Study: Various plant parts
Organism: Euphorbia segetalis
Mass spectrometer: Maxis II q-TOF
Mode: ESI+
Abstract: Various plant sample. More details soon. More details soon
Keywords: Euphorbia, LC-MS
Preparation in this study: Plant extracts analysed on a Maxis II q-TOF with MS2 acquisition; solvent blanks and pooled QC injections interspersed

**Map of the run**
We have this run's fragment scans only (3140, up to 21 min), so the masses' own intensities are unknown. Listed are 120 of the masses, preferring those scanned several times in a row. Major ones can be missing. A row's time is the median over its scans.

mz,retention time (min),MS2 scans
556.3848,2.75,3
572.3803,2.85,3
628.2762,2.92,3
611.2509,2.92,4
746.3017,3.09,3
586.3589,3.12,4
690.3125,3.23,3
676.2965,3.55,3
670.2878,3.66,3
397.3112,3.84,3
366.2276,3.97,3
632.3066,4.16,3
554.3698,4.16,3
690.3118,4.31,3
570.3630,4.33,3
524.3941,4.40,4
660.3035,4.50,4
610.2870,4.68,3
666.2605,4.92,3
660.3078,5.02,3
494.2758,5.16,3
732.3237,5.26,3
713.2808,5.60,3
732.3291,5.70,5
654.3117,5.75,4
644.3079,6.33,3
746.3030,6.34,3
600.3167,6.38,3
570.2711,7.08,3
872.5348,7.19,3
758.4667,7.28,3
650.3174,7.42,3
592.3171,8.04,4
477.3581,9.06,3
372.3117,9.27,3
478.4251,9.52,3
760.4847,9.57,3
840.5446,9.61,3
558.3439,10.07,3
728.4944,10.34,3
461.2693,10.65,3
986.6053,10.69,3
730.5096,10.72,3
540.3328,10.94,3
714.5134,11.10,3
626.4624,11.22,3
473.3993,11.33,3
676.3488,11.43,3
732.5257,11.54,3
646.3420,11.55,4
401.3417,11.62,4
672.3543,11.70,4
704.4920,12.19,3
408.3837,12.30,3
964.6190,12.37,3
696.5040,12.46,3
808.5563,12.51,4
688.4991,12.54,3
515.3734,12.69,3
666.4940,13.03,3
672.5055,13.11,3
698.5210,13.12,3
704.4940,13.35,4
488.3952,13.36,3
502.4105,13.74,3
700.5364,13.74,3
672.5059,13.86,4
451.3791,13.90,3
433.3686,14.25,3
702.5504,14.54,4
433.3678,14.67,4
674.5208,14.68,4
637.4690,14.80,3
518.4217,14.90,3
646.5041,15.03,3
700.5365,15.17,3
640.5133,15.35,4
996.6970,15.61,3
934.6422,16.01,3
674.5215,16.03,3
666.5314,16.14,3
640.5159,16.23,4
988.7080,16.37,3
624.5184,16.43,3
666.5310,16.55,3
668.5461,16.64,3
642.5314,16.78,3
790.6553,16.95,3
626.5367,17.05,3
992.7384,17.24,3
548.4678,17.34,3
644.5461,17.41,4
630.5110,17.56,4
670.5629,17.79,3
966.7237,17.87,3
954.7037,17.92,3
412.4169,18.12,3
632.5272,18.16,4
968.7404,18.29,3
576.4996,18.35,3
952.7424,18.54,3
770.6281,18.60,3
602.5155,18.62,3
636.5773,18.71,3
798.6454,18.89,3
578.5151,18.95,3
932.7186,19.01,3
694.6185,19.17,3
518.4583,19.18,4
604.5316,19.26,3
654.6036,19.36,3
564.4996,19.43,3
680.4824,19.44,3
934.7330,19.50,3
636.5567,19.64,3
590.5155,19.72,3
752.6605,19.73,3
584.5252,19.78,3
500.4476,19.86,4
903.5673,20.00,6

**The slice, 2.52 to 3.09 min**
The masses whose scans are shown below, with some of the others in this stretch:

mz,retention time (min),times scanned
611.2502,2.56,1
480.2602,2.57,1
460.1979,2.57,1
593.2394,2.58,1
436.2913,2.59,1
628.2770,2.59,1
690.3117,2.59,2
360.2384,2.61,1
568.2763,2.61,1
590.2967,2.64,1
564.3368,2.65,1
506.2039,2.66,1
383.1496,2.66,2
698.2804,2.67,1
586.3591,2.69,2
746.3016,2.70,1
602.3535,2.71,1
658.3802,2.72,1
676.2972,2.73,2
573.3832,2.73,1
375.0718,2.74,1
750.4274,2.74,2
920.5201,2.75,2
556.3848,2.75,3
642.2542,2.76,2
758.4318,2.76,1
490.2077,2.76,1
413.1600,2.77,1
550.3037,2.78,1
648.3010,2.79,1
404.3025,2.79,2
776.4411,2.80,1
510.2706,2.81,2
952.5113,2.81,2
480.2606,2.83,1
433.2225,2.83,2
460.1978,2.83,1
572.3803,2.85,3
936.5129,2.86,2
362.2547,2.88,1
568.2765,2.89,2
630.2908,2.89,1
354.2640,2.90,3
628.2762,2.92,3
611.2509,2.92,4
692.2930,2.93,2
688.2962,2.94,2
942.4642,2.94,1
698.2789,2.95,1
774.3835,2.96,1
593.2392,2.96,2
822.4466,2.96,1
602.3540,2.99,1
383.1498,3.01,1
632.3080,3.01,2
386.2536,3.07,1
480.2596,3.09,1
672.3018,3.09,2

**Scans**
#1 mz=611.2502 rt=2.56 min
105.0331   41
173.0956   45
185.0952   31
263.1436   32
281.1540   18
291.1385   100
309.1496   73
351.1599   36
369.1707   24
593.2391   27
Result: Ion C33H39O11+, likely [M+H]+ of C33H38O11; structure open. Likely class: Prenol lipids.
Peak assignments:
  105.0331: C7H5O+
  173.0956: C12H13O+
  185.0952: C13H13O+
  263.1436: C19H19O+
  281.1540: C19H21O2+
  291.1385: C20H19O2+
  351.1599: C22H23O4+
  593.2391: C33H37O10+ loss of H2O

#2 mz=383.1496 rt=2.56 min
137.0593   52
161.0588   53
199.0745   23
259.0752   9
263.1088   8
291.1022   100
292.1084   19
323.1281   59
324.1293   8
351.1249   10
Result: The ion is C22H23O6+. Likely class: 2-arylbenzofuran flavonoids.
Peak assignments:
  137.0593: C8H9O2+
  161.0588: C10H9O2+
  199.0745: C13H11O2+
  291.1022: C19H15O3+ loss of C3H8O3
  323.1281: C20H19O4+ loss of C2H4O2

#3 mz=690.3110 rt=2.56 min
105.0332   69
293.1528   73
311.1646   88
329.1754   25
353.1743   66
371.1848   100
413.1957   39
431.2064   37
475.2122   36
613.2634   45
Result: The ion is C35H48NO13+.
Peak assignments:
  105.0332: C7H5O+
  293.1528: C20H21O2+
  311.1646: C20H23O3+
  329.1754: C20H25O4+
  353.1743: C22H25O4+
  371.1848: C22H27O5+
  413.1957: C24H29O6+
  431.2064: C24H31O7+
  613.2634: C33H41O11+ loss of C2H7NO2

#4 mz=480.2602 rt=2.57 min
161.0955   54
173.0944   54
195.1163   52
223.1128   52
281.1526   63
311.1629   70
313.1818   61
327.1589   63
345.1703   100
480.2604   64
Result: The ion is C25H38NO8+.
Peak assignments:
  161.0955: C11H13O+
  195.1163: C15H15+
  313.1818: C23H23N+•
  345.1703: C20H25O5+
  480.2604: C25H38NO8+ (precursor)

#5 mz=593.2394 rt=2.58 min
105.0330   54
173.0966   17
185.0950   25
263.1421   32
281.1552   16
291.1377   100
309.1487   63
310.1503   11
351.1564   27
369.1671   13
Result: Comes out with scan 1, and together they fit one molecule, C33H38O11, as [M+H]+ there and [M+H-H2O]+ here. That would make the ion C33H37O10+.
Peak assignments:
  105.0330: C7H5O+
  173.0966: C12H13O+
  185.0950: C13H13O+
  263.1421: C19H19O+
  291.1377: C20H19O2+
  309.1487: C20H21O3+
  369.1671: C22H25O5+

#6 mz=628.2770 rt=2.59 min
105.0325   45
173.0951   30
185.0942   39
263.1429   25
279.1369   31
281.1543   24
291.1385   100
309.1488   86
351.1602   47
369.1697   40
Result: Comes out with scan 1, and together they fit one molecule, C33H38O11, as [M+H]+ there and [M+NH4]+ here. That would make the ion C33H42NO11+.
Peak assignments:
  105.0325: C7H5O+
  173.0951: C12H13O+
  263.1429: C19H19O+
  279.1369: C19H19O2+
  281.1543: C19H21O2+
  291.1385: C20H19O2+
  309.1488: C20H21O3+
  369.1697: C22H25O5+

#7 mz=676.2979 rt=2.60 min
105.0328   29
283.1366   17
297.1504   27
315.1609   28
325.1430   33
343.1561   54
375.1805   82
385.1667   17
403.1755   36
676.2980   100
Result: The ion is C34H46NO13+.
Peak assignments:
  105.0328: C7H5O+
  297.1504: C22H19N+•
  315.1609: C22H21NO+•
  325.1430: C20H21O4+
  343.1561: C23H21NO2+•
  375.1805: C21H27O6+
  403.1755: C22H27O7+
  676.2980: C34H46NO13+ (precursor)

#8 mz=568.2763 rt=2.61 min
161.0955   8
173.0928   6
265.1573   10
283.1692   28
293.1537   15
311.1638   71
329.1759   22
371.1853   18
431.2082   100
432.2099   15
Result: The ion is C28H42NO11+.
Peak assignments:
  161.0955: C11H13O+
  265.1573: C19H21O+
  283.1692: C19H23O2+
  293.1537: C20H21O2+
  311.1638: C20H23O3+
  371.1853: C22H27O5+
  431.2082: C27H29NO4+•

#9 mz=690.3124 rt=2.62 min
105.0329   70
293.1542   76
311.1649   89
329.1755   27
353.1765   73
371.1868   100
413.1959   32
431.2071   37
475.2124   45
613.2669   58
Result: The ion is C35H48NO13+.
Peak assignments:
  105.0329: C7H5O+
  293.1542: C20H21O2+
  311.1649: C20H23O3+
  329.1755: C20H25O4+
  353.1765: C25H23NO+•
  371.1868: C25H25NO2+•
  413.1959: C24H29O6+
  431.2071: C24H31O7+

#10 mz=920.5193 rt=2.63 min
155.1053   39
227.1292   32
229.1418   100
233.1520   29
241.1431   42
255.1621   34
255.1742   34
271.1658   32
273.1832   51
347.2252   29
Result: Not annotated.

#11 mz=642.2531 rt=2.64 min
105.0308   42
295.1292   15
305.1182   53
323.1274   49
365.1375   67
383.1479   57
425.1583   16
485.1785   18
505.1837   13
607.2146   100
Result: The ion is C33H40NO12+.
Peak assignments:
  305.1182: C23H15N+•
  323.1274: C20H19O4+
  365.1375: C22H21O5+
  383.1479: C22H23O6+
  425.1583: C24H25O7+
  485.1785: C26H29O9+
  505.1837: C29H29O8+
  607.2146: C33H35O11+ loss of H2O + NH3

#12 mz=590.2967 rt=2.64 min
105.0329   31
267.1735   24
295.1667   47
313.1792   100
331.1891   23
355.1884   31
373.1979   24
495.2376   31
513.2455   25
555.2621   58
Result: Ion C31H44NO10+, likely [M+NH4]+ of C31H40O10; structure open.
Peak assignments:
  105.0329: C7H5O+
  267.1735: C19H23O+
  313.1792: C20H25O3+
  331.1891: C20H27O4+
  355.1884: C22H27O4+
  495.2376: C29H35O7+
  513.2455: C29H37O8+ loss of C2H7NO2

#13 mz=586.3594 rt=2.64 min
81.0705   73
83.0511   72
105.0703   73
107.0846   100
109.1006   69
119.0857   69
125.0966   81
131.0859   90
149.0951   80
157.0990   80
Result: Ion C30H52NO10+, likely [M+NH4]+ of C30H48O10; structure open.
Peak assignments:
  81.0705: C6H9+
  105.0703: C8H9+
  107.0846: C8H11+
  109.1006: C8H13+
  119.0857: C9H11+
  125.0966: C8H13O+
  131.0859: C10H11+
  149.0951: C10H13O+

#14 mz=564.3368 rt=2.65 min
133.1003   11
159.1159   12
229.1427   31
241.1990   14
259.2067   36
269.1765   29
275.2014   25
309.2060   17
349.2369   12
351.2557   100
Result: The ion is C27H50NO11+.
Peak assignments:
  159.1159: C12H15+
  229.1427: C12H21O4+
  269.1765: C18H23NO+•
  309.2060: C18H29O4+
  351.2557: C24H33NO+•

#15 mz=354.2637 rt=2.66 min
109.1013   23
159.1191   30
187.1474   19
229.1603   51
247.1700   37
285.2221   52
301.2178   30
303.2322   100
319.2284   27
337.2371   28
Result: The ion is C20H36NO4+. A better scan would help confirm this.

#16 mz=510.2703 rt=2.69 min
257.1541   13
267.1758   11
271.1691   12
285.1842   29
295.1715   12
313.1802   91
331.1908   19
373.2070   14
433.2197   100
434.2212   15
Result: Ion C26H40NO9+, likely [M+NH4]+ of C26H36O9; structure open.
Peak assignments:
  257.1541: C17H21O2+
  271.1691: C18H23O2+
  285.1842: C19H25O2+
  313.1802: C20H25O3+
  331.1908: C20H27O4+
  373.2070: C18H31NO7+•
  433.2197: C24H33O7+ loss of C2H7NO2

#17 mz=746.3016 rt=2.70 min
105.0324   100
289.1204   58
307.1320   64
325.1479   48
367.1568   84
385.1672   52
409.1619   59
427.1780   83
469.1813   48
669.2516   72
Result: The ion is C37H48NO15+.
Peak assignments:
  105.0324: C7H5O+
  289.1204: C20H17O2+
  307.1320: C20H19O3+
  325.1479: C13H25O9+
  367.1568: C25H21NO2+•
  385.1672: C25H23NO3+•
  409.1619: C24H25O6+
  427.1780: C17H31O12+
  669.2516: C35H41O13+ loss of C2H7NO2

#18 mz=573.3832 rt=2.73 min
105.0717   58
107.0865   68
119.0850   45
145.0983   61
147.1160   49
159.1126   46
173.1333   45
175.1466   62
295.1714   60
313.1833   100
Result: By mass alone: 159.1126 C7H15N2O2+, 147.1160 C11H15+, 119.0850 C9H11+.

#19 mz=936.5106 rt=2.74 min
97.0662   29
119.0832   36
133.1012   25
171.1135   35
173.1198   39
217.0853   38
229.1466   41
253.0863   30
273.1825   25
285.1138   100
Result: Unknown.

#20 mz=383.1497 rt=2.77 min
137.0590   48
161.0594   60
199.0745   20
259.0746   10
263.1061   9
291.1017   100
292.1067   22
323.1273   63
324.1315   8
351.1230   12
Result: The ion is C22H23O6+. Likely class: 2-arylbenzofuran flavonoids.
Peak assignments:
  137.0590: C8H9O2+
  161.0594: C10H9O2+
  199.0745: C13H11O2+
  263.1061: C18H15O2+
  291.1017: C19H15O3+ loss of C3H8O3
  323.1273: C20H19O4+ loss of C2H4O2
  351.1230: C21H19O5+ loss of CH4O

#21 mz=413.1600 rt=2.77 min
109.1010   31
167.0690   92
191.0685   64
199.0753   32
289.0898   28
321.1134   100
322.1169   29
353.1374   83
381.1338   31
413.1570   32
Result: Best ion formula, uncertain: C23H25O7+.

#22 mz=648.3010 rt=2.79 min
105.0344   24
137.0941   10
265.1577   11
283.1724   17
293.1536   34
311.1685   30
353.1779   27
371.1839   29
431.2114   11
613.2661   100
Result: Best ion formula, uncertain: C33H46NO12+.

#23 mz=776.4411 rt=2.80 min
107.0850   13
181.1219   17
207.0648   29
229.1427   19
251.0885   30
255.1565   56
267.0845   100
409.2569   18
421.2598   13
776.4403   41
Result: By mass alone: 107.0850 C8H11+.

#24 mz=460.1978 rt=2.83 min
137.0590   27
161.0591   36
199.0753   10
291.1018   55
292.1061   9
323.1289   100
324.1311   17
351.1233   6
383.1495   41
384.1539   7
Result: The ion is C24H30NO8+.
Peak assignments:
  137.0590: C8H9O2+
  161.0591: C10H9O2+
  199.0753: C13H11O2+
  323.1289: C23H17NO+•
  351.1233: C21H19O5+
  383.1495: C22H23O6+ loss of C2H7NO2

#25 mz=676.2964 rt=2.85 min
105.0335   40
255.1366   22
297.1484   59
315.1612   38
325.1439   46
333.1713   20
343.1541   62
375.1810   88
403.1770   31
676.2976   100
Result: The ion is C34H46NO13+.
Peak assignments:
  105.0335: C7H5O+
  255.1366: C17H19O2+
  297.1484: C19H21O3+
  315.1612: C22H21NO+•
  325.1439: C20H21O4+
  333.1713: C22H23NO2+•
  343.1541: C20H23O5+
  375.1810: C21H27O6+
  403.1770: C25H25NO4+•
  676.2976: C34H46NO13+ (precursor)

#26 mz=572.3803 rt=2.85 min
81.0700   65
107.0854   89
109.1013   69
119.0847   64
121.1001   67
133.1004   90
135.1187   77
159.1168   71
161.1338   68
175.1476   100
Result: Ion C30H54NO9+, likely [M+NH4]+ of C30H50O9; structure open.
Peak assignments:
  81.0700: C6H9+
  107.0854: C8H11+
  109.1013: C8H13+
  119.0847: C9H11+
  159.1168: C12H15+
  175.1476: C13H19+

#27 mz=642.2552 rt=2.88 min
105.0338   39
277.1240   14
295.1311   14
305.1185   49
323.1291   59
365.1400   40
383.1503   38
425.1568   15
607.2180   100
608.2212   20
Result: The ion is C33H40NO12+.
Peak assignments:
  105.0338: C7H5O+
  295.1311: C19H19O3+
  305.1185: C23H15N+•
  323.1291: C23H17NO+•
  383.1503: C25H21NO3+•
  425.1568: C24H25O7+
  607.2180: C33H35O11+ loss of H2O + NH3

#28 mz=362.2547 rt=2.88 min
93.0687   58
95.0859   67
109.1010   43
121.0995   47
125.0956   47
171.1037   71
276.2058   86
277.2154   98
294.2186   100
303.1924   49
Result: Best ion formula, uncertain: C18H36NO6+. A better scan would help confirm this.

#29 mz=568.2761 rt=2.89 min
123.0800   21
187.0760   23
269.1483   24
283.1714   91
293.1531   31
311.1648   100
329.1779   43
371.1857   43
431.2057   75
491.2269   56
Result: Best ion formula, uncertain: C28H42NO11+. A better scan would help confirm this.
Peak assignments:
  123.0800: C8H11O+
  293.1531: C20H21O2+
  311.1648: C20H23O3+
  371.1857: C22H27O5+
  431.2057: C24H31O7+
  491.2269: C26H35O9+ loss of C2H7NO2

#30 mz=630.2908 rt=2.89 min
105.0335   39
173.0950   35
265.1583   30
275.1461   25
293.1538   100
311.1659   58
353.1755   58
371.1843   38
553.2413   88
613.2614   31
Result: The ion is C33H44NO11+.
Peak assignments:
  105.0335: C7H5O+
  173.0950: C12H13O+
  265.1583: C19H21O+
  293.1538: C20H21O2+
  311.1659: C23H21N+•
  353.1755: C22H25O4+
  371.1843: C22H27O5+
  553.2413: C31H37O9+ loss of C2H7NO2
  613.2614: C33H41O11+ loss of NH3

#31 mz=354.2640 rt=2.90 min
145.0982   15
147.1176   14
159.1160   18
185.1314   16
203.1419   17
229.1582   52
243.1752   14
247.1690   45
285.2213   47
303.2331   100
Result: The ion is C20H36NO4+. A better scan would help confirm this.

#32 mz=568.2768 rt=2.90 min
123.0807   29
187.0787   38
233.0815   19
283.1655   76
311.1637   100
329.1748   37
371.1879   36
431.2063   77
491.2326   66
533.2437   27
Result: Best ion formula, uncertain: C28H42NO11+. A better scan would help confirm this.
Peak assignments:
  123.0807: C8H11O+
  311.1637: C20H23O3+
  329.1748: C20H25O4+
  371.1879: C25H25NO2+•
  431.2063: C24H31O7+
  491.2326: C22H37NO11+•

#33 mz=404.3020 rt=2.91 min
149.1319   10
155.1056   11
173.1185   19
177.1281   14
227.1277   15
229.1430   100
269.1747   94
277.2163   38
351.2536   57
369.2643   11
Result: Ion C21H42NO6+, likely [M+NH4]+ of C21H38O6; structure open.
Peak assignments:
  149.1319: C11H17+
  155.1056: C9H15O2+
  173.1185: C12H15N+•
  229.1430: C12H21O4+
  277.2163: C18H29O2+
  351.2536: C21H35O4+ loss of 2 H2O + NH3
  369.2643: C21H37O5+ loss of H2O + NH3

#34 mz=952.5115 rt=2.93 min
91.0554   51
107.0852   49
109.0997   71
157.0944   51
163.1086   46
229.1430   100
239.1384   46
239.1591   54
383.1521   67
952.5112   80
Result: By mass alone: 107.0852 C8H11+.

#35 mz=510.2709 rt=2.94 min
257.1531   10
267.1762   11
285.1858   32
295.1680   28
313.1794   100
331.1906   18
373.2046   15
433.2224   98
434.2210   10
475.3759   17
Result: Ion C26H40NO9+, likely [M+NH4]+ of C26H36O9; structure open.
Peak assignments:
  257.1531: C17H21O2+
  313.1794: C20H25O3+
  331.1906: C20H27O4+
  433.2224: C24H33O7+ loss of C2H7NO2

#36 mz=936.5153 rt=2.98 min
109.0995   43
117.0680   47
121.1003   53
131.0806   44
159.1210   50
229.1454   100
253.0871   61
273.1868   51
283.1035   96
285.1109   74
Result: Best ion formula, uncertain: C45H78NO19+.

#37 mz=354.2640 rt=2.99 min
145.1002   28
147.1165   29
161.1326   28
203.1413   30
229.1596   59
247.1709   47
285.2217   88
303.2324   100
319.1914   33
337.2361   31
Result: Ion C20H36NO4+, likely [M+NH4]+ of C20H32O4; structure open.

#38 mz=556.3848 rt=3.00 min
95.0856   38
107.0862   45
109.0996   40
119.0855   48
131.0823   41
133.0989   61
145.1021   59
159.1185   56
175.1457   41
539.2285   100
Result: The ion is C30H54NO8+. A better scan would help confirm this. Much of the strong signal is not assigned to this ion.

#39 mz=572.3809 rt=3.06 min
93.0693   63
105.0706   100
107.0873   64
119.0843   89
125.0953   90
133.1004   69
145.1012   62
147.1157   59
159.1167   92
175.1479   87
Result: Ion C30H54NO9+, likely [M+NH4]+ of C30H50O9; structure open.
Peak assignments:
  93.0693: C7H9+
  105.0706: C8H9+
  119.0843: C9H11+
  125.0953: C8H13O+
  145.1012: C11H13+
  147.1157: C11H15+
  159.1167: C12H15+
  175.1479: C13H19+

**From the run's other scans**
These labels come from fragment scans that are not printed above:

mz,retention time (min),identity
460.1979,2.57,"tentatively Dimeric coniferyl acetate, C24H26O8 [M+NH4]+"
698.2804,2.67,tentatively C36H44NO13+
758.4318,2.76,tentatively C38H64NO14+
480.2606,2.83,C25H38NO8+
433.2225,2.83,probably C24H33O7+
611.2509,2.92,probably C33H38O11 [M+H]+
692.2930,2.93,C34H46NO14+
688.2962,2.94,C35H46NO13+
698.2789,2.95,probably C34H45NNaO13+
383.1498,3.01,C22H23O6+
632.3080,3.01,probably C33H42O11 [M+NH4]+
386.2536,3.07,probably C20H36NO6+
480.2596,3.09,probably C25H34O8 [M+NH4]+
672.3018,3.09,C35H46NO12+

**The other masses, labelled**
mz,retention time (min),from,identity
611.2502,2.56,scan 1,probably C33H38O11 [M+H]+
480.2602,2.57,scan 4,C25H38NO8+
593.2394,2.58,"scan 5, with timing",probably [M+H-H2O]+ of the molecule that gives 611.2502 (C33H38O11)
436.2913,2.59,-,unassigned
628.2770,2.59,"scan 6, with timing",probably [M+NH4]+ of the molecule that gives 611.2502 (C33H38O11)
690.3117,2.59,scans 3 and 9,C35H48NO13+
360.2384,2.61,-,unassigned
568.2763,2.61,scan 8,C28H42NO11+
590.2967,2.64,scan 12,probably C31H40O10 [M+NH4]+
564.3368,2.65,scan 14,C27H50NO11+
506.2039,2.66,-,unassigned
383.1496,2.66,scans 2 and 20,C22H23O6+
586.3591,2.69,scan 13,probably C30H48O10 [M+NH4]+
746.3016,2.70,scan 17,C37H48NO15+
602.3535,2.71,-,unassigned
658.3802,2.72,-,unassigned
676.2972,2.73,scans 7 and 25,C34H46NO13+
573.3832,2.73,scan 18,unassigned
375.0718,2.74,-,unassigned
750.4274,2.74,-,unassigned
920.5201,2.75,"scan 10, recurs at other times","unassigned (perhaps background, or a peak's tail)"
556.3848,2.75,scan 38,probably C30H54NO8+ (the spectrum may be mixed)
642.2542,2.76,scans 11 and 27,C33H40NO12+
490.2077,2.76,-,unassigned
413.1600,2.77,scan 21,tentatively C23H25O7+
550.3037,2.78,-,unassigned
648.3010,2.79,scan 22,tentatively C33H46NO12+
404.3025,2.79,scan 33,probably C21H38O6 [M+NH4]+
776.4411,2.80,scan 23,unassigned
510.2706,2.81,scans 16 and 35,probably C26H36O9 [M+NH4]+
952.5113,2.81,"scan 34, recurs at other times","unassigned (perhaps background, or a peak's tail)"
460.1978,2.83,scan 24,C24H30NO8+
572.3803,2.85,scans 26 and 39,probably C30H50O9 [M+NH4]+
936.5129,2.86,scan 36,tentatively C45H78NO19+
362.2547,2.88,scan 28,tentatively C18H36NO6+
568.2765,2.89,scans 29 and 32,tentatively C28H42NO11+
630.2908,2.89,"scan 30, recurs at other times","C33H44NO11+ (perhaps background, or a peak's tail)"
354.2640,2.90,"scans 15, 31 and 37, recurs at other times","probably C20H32O4 [M+NH4]+ (perhaps background, or a peak's tail)"
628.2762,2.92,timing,probably [M+NH4]+ of the molecule that gives 611.2509 (C33H38O11)
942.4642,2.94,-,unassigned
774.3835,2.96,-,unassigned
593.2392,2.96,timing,probably [M+H-H2O]+ of the molecule that gives 611.2509 (C33H38O11)
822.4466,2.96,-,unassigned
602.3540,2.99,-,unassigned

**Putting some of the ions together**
- At 2.56 min, 3 masses probably come from one molecule, C33H38O11: 611.2502 [M+H]+, 628.2770 [M+NH4]+ and 593.2394 [M+H-H2O]+.
- At 2.92 min, 3 masses probably come from one molecule, C33H38O11: 611.2509 [M+H]+, 628.2762 [M+NH4]+ and 593.2392 [M+H-H2O]+.